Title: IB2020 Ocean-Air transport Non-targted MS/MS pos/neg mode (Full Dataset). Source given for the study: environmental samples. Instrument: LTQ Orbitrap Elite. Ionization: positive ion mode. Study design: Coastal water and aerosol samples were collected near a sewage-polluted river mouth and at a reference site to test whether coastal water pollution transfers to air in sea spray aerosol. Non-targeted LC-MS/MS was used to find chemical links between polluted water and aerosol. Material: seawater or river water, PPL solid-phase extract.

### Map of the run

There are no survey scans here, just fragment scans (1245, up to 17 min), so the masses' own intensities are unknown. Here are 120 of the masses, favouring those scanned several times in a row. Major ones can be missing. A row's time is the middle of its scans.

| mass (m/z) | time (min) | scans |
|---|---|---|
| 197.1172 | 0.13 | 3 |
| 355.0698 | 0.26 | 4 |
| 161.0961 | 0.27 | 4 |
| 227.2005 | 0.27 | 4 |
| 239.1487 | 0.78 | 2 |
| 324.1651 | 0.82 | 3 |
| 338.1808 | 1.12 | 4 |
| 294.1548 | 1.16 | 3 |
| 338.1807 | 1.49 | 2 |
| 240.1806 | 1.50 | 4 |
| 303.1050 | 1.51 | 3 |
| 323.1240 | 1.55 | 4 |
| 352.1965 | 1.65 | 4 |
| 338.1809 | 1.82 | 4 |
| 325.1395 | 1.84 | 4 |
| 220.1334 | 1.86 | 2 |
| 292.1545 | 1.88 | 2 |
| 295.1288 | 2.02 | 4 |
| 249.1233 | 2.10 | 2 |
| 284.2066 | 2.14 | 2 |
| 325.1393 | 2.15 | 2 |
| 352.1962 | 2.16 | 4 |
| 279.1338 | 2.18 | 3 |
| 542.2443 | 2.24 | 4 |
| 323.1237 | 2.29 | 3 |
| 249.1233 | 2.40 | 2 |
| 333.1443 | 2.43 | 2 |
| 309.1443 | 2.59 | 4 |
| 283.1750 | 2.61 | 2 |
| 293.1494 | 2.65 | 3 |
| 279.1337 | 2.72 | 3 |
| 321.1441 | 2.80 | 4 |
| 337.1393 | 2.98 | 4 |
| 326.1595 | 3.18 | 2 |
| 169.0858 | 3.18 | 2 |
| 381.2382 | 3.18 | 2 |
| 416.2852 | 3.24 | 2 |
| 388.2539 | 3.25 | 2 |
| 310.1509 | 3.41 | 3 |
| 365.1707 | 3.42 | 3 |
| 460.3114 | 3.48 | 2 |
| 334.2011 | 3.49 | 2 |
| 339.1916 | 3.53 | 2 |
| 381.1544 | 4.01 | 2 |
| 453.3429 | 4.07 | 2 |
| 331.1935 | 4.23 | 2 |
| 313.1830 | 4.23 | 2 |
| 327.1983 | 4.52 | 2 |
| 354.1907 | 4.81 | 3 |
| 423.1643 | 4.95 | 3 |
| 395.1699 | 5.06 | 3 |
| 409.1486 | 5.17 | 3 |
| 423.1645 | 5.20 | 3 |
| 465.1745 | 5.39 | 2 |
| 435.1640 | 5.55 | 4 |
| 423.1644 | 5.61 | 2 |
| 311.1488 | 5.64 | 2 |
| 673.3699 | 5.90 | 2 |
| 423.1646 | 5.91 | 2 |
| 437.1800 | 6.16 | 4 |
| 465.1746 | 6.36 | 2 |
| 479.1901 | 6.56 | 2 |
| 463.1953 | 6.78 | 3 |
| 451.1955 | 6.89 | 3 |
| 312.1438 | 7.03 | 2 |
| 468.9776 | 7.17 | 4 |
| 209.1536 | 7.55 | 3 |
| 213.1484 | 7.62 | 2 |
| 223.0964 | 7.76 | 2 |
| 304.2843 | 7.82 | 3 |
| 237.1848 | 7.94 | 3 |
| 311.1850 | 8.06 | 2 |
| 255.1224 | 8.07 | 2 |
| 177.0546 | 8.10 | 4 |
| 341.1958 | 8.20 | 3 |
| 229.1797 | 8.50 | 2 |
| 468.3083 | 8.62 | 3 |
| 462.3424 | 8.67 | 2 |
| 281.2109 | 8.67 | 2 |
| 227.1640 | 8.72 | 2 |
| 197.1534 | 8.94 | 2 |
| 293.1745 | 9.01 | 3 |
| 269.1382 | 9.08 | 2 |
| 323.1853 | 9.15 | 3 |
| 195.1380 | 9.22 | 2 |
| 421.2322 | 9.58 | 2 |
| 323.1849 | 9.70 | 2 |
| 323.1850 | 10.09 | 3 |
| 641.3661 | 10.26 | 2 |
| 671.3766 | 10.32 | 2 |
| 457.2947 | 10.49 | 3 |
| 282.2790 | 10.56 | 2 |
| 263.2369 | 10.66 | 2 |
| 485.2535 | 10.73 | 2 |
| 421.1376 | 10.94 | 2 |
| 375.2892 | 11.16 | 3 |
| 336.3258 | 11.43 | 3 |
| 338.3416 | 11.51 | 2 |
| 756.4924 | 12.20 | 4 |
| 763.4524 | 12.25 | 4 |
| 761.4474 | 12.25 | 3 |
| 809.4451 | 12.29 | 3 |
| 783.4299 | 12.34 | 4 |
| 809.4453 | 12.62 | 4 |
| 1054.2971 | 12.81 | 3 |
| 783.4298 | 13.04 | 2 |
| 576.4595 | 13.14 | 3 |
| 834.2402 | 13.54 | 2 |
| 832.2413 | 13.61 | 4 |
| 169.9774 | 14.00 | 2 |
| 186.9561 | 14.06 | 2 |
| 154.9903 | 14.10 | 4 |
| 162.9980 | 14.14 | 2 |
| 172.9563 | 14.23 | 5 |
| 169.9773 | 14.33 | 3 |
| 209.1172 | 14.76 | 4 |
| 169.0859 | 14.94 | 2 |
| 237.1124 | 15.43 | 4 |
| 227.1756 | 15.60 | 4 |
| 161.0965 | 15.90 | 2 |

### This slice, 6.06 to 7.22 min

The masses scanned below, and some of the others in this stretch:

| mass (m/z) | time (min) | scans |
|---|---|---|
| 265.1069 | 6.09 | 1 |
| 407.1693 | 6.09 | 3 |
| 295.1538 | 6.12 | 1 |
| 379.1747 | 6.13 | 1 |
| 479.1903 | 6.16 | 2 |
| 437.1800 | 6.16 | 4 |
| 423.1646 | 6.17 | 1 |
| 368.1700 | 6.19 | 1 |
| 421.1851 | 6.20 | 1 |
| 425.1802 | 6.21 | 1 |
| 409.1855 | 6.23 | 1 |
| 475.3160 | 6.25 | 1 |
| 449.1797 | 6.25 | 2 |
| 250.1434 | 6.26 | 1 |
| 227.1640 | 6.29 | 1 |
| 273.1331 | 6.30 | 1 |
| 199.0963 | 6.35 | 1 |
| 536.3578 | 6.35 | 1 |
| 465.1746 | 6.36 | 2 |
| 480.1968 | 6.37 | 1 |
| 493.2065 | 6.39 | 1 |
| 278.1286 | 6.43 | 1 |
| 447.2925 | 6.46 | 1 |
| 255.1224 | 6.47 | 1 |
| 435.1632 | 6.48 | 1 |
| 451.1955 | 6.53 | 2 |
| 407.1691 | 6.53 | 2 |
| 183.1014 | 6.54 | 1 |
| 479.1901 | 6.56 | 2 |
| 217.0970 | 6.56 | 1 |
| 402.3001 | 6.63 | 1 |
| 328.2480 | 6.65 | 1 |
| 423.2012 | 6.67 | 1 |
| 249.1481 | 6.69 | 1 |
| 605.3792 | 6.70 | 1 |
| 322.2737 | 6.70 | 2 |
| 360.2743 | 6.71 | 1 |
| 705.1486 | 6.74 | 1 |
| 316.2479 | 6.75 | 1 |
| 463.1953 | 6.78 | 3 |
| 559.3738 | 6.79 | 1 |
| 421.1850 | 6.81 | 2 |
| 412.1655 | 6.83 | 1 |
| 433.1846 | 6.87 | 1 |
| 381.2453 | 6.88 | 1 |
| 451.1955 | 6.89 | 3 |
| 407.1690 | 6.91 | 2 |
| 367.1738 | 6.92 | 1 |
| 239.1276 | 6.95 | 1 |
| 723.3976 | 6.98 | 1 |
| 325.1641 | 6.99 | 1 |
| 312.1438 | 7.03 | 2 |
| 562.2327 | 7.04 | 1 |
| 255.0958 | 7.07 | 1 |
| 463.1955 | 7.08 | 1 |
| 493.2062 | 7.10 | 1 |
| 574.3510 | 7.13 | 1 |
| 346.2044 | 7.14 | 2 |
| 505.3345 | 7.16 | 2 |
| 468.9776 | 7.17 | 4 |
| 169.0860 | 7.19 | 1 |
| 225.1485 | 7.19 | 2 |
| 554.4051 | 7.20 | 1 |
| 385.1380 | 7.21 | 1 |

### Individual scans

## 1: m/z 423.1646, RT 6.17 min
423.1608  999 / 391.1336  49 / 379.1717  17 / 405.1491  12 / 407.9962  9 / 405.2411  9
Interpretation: Best ion formula, uncertain: C21H27O9+. A better scan would help confirm this.

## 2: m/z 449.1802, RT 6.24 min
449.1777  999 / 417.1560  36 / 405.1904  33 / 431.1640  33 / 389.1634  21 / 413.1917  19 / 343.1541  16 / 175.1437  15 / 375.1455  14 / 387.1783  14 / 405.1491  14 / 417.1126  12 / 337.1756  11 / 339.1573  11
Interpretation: Best ion formula, uncertain: C23H29O9+.

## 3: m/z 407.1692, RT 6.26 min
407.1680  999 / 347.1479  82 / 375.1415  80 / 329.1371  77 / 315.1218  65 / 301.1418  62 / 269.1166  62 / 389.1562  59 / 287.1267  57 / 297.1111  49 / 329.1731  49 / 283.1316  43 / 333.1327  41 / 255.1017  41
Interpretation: Likely formula C21H26O8 ([M+H]+, ion C21H27O8+).
Annotated peaks:
  407.1680 C21H27O8+ (precursor)
  375.1415 C20H23O7+
  347.1479 C19H23O6+
  333.1327 C18H21O6+
  329.1731 C20H25O4+
  329.1371 C19H21O5+
  315.1218 C18H19O5+
  301.1418 C18H21O4+
  297.1111 C18H17O4+
  287.1267 C17H19O4+
  283.1316 C18H19O3+
  269.1166 C17H17O3+

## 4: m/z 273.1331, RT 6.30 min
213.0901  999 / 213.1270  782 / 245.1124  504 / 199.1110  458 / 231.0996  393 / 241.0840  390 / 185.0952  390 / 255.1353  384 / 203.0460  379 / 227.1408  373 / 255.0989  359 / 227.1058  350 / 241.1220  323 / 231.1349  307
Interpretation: Formula: undetermined. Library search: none.

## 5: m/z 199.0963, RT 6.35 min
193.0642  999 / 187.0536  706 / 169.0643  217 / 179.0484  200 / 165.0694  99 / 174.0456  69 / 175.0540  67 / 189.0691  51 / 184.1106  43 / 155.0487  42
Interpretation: Best ion formula, uncertain: C10H15O4+. May be an in-source fragment.

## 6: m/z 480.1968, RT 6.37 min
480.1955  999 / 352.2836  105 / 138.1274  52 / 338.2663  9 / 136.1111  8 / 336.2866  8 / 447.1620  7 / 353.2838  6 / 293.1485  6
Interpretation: Small ions: 138.1274 C9H16N+, 136.1111 C9H14N+. Formula: undetermined. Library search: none.

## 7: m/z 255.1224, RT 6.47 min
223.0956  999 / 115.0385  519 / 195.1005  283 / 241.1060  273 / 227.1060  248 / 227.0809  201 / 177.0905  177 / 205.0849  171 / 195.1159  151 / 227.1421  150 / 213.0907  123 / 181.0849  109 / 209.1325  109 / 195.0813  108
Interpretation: Best ion formula, uncertain: C13H19O5+. This spectrum alone may not be enough to confirm it.
Annotated peaks:
  241.1060 C12H17O5+
  223.0956 C12H15O4+
  205.0849 C12H13O3+
  195.1005 C11H15O3+
  181.0849 C10H13O3+
  177.0905 C11H13O2+
  115.0385 C5H7O3+

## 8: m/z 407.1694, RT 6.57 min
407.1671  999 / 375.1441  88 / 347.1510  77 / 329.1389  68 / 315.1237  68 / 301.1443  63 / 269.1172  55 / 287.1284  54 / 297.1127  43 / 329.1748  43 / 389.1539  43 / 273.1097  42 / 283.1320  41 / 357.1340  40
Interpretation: Composition C21H27O8+; not identified further. A better scan would help confirm this.

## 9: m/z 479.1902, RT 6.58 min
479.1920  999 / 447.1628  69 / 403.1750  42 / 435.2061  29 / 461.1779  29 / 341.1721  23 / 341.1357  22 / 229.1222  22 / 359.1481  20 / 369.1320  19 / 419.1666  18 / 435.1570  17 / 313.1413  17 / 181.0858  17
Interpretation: Best ion formula, uncertain: C24H31O10+. This spectrum alone may not be enough to confirm it.
Annotated peaks:
  479.1920 C24H31O10+ (precursor)
  461.1779 C24H29O9+
  447.1628 C23H27O9+
  369.1320 C21H21O6+
  359.1481 C20H23O6+
  313.1413 C19H21O4+
  229.1222 C15H17O2+
  181.0858 C10H13O3+

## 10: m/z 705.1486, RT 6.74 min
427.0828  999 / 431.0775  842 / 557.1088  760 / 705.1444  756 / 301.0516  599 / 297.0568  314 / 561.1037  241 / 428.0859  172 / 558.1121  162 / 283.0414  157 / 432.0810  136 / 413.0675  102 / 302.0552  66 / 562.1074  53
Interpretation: Best ion formula, uncertain: C26H34NaO21+.
Annotated peaks:
  705.1444 C26H34NaO21+ (precursor)
  561.1037 C20H26NaO17+
  557.1088 C21H26NaO16+
  431.0775 C15H20NaO13+
  427.0828 C16H20NaO12+
  413.0675 C15H18NaO12+
  301.0516 C10H14NaO9+
  297.0568 C11H14NaO8+
  283.0414 C10H12NaO8+

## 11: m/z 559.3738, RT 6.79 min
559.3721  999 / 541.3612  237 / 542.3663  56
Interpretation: Best ion formula, uncertain: C32H51N2O6+.
Structure candidates for C32H50N2O6 [M+H]+, most likely first:
  CC1CC(C)CC(C)C(O)C(C#N)=CC=CCC(C2CCCC2C(=O)N2CCOCC2)OC(=O)CC(O)C(C)C1 0.12
  CC1(C)CC(C(CC(=O)O)NC(=O)CON=C2C=C3CCC4C(CCC5(C)C4CCC5(C)O)C3(C)CC2)CCO1 0.04
  not listed 0.84
Annotated peaks:
  559.3721 C32H51N2O6+ (precursor)
  541.3612 C32H49N2O5+

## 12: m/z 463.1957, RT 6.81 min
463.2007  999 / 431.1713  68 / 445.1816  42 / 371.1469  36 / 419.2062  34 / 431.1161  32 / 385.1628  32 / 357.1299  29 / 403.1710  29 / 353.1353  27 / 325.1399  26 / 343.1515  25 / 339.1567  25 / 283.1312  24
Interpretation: Precursor loses C6H12O6 to 283.1312. Formula: undetermined. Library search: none.

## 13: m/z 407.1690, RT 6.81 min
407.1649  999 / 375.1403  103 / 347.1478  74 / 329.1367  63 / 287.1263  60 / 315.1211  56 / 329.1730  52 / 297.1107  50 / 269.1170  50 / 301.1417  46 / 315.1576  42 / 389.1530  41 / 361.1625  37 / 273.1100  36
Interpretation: Precursor loses CH2O2 to 361.1625, C2H4O2 to 347.1478. Formula: undetermined. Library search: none.

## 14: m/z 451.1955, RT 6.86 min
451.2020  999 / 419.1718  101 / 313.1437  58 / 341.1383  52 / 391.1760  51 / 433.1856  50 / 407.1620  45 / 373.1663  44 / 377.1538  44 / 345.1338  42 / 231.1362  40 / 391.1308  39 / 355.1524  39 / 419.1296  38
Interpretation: Formula: undetermined. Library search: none.

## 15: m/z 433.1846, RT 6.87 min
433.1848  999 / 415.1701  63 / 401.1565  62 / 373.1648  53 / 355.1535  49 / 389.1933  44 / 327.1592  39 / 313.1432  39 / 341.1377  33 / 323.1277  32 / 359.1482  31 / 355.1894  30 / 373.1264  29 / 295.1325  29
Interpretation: Likely formula C23H28O8 ([M+H]+, ion C23H29O8+).

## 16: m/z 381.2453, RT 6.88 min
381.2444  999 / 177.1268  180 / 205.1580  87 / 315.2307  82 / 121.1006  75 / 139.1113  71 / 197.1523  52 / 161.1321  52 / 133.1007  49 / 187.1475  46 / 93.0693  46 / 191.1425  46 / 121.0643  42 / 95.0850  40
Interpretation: Candidate ion formulas, none certain: C22H37O3S+ 0.55. Under C22H37O3S+: fragment formulas: 315.2307 C21H31O2+, 205.1580 C14H21O+, 197.1523 C12H21O2+, 191.1425 C13H19O+, 187.1475 C14H19+, 177.1268 C12H17O+, 161.1321 C12H17+, 139.1113 C9H15O+, 133.1007 C10H13+, 121.1006 C9H13+, 121.0643 C8H9O+, 95.0850 C7H11+, 93.0693 C7H9+. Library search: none.

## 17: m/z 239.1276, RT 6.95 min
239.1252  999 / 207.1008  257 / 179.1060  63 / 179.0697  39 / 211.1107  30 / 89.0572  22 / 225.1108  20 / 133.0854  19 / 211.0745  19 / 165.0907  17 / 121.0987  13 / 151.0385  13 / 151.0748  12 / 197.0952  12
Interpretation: Precursor loses CH4O to 207.1008, C2H4O2 to 179.1060. Candidate ion formulas, none certain: C13H19O4+ 0.90. If right, neutral C13H18O4, [M+H]+. Under C13H19O4+: fragments: 225.1108 C12H17O4+, 207.1008 C12H15O3+, 179.1060 C11H15O2+, 179.0697 C10H11O3+, 165.0907 C10H13O2+, 151.0748 C9H11O2+, 151.0385 C8H7O3+, 133.0854 C6H13O3+. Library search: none.

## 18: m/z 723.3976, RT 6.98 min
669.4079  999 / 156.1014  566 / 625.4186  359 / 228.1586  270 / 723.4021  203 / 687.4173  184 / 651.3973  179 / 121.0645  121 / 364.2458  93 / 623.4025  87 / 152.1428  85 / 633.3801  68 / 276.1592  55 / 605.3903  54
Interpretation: Precursor loses HCl to 687.4173, H3PO4 to 625.4186. Small ions: 156.1014 C8H14NO2+, 152.1428 C10H18N+, 121.0645 C8H9O+. Formula: undetermined. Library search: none.

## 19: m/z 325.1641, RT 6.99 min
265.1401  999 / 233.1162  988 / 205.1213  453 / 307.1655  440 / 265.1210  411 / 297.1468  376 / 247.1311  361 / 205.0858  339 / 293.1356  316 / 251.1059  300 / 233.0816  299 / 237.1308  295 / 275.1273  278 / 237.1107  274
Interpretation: Formula: undetermined. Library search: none.

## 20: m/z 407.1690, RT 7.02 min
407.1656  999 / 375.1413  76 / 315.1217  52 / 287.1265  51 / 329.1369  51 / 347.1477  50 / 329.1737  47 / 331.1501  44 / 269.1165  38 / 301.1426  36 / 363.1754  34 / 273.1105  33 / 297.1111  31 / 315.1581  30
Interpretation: Precursor loses CH4O to 375.1413, C2H4O2 to 347.1477. Candidate ion formulas, none certain: C21H27O8+ 0.42. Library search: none.

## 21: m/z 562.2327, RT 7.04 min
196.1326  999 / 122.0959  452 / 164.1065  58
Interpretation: Small ions: 164.1065 C10H14NO+, 122.0959 C8H12N+. Candidate ion formulas, none certain: C25H42NO9P2+ 0.32. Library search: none.

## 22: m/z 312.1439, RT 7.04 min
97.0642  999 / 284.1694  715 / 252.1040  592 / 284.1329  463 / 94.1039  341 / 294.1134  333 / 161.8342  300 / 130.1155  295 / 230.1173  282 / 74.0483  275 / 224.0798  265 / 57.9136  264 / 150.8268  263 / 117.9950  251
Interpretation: Composition C15H22NO6+; not identified further. A better scan would help confirm this.

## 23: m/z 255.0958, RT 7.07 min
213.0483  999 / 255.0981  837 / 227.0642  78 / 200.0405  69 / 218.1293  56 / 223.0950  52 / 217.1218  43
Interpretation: Probably not a sample metabolite as such: calcium adduct ion, CaC11H21NOS+.

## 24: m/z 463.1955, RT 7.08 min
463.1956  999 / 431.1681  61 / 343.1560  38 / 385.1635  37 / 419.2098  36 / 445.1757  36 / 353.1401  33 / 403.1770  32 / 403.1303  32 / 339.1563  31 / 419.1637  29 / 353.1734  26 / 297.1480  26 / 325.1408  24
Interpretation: Best ion formula, uncertain: C24H31O9+.
Structure candidates for C24H30O9 [M+H]+, most likely first:
  COC(=O)C1CC(OC(C)=O)C(=O)C2C1(C)CCC1C(=O)OC(C(O)c3ccco3)CC12C 0.20
  COC(=O)C1CC(OC(C)=O)C(=O)C2C1(C)CCC1C(=O)OC(c3ccoc3CO)CC12C 0.09
  not listed 0.71
Annotated peaks:
  463.1956 C24H31O9+ (precursor)
  431.1681 C23H27O8+
  385.1635 C22H25O6+
  353.1734 C22H25O4+
  297.1480 C19H21O3+

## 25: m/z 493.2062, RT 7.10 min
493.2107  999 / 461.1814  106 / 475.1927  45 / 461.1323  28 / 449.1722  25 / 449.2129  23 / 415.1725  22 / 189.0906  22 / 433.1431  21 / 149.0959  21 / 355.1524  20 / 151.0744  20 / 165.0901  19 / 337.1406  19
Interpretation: Small ions: 149.0959 C10H13O+. Formula: undetermined. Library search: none.

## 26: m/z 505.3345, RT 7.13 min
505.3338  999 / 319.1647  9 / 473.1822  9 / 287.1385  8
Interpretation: Composition C24H50NaO9+; not identified further. Another ion of the same compound would help confirm this.

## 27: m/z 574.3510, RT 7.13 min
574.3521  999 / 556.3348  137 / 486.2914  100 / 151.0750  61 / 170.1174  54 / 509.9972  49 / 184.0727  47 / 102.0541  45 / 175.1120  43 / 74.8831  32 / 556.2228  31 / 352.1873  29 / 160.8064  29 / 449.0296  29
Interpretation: Small ions: 170.1174 C9H16NO2+, 151.0750 C9H11O2+. Formula: undetermined. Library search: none.

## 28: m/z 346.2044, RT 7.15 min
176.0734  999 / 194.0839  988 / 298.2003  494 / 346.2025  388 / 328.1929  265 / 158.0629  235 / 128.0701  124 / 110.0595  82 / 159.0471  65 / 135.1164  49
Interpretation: Best ion formula, uncertain: C17H32NO4S+.
Annotated peaks:
  346.2025 C17H32NO4S+ (precursor)
  328.1929 C17H30NO3S+
  298.2003 C16H28NO4+
  194.0839 C7H16NO3S+
  176.0734 C7H14NO2S+
  159.0471 C7H11O2S+
  158.0629 C7H12NOS+
  135.1164 C10H15+
  128.0701 C6H10NO2+
  110.0595 C6H8NO+

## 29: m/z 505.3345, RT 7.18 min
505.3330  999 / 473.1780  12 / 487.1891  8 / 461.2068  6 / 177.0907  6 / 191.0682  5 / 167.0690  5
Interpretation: Composition C24H50NaO9+; not identified further. Another ion of the same compound would help confirm this.

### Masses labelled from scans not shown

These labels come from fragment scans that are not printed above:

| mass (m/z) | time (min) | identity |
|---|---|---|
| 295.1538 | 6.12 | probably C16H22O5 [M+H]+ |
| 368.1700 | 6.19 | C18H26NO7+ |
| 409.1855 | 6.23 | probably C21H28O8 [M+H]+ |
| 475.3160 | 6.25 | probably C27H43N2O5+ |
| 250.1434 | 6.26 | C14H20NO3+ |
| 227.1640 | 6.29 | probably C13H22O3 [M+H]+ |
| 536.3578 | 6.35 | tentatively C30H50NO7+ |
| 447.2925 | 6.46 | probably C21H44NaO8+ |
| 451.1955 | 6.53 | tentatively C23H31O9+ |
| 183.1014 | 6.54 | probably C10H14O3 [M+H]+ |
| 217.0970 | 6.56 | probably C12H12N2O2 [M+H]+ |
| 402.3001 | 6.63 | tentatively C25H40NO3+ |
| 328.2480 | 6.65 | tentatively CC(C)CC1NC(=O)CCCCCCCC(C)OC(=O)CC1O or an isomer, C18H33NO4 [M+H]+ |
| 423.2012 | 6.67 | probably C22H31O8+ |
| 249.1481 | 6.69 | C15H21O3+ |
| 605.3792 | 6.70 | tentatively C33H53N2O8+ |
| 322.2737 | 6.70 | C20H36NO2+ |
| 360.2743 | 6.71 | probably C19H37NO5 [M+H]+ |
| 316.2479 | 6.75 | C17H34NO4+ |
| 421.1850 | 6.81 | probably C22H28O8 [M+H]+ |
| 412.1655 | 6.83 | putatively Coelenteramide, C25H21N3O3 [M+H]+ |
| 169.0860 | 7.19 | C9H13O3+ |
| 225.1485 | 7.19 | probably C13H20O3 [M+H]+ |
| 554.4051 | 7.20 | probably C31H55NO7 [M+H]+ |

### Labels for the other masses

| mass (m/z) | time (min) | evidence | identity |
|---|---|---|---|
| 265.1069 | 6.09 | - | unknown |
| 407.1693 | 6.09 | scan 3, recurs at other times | probably C21H26O8 [M+H]+ (perhaps background, or a peak's tail) |
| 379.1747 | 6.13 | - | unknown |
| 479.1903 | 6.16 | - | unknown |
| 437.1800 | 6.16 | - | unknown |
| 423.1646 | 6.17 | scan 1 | tentatively C21H27O9+ |
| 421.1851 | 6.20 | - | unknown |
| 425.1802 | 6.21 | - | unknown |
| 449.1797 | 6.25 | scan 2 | tentatively C23H29O9+ |
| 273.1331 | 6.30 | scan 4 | unknown |
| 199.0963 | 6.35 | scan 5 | tentatively C10H15O4+ |
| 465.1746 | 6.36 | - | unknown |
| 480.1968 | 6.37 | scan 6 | unknown |
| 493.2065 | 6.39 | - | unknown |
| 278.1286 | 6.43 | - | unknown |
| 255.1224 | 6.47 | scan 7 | tentatively C13H19O5+ |
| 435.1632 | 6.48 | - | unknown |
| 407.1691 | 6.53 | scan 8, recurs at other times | probably C21H27O8+ (perhaps background, or a peak's tail) |
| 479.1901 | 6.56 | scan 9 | tentatively C24H31O10+ |
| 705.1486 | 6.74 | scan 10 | tentatively C26H34NaO21+ |
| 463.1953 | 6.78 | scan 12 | unknown |
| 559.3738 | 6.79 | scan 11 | tentatively C32H51N2O6+ |
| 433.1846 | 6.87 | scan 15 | probably C23H28O8 [M+H]+ |
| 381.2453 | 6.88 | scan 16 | unknown |
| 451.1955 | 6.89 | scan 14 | unknown |
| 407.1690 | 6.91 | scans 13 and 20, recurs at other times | unknown (perhaps background, or a peak's tail) |
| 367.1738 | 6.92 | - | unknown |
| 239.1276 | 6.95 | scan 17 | unknown |
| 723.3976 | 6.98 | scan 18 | unknown |
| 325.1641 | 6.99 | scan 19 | unknown |
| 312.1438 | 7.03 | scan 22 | probably C15H22NO6+ |
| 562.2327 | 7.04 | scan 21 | unknown |
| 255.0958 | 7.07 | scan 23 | probably a calcium adduct ion |
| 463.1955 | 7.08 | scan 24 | tentatively C24H31O9+ |
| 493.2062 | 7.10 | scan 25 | unknown |
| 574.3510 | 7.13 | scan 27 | unknown |
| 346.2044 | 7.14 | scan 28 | tentatively C17H32NO4S+ |
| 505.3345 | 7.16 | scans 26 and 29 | probably C24H50NaO9+ |
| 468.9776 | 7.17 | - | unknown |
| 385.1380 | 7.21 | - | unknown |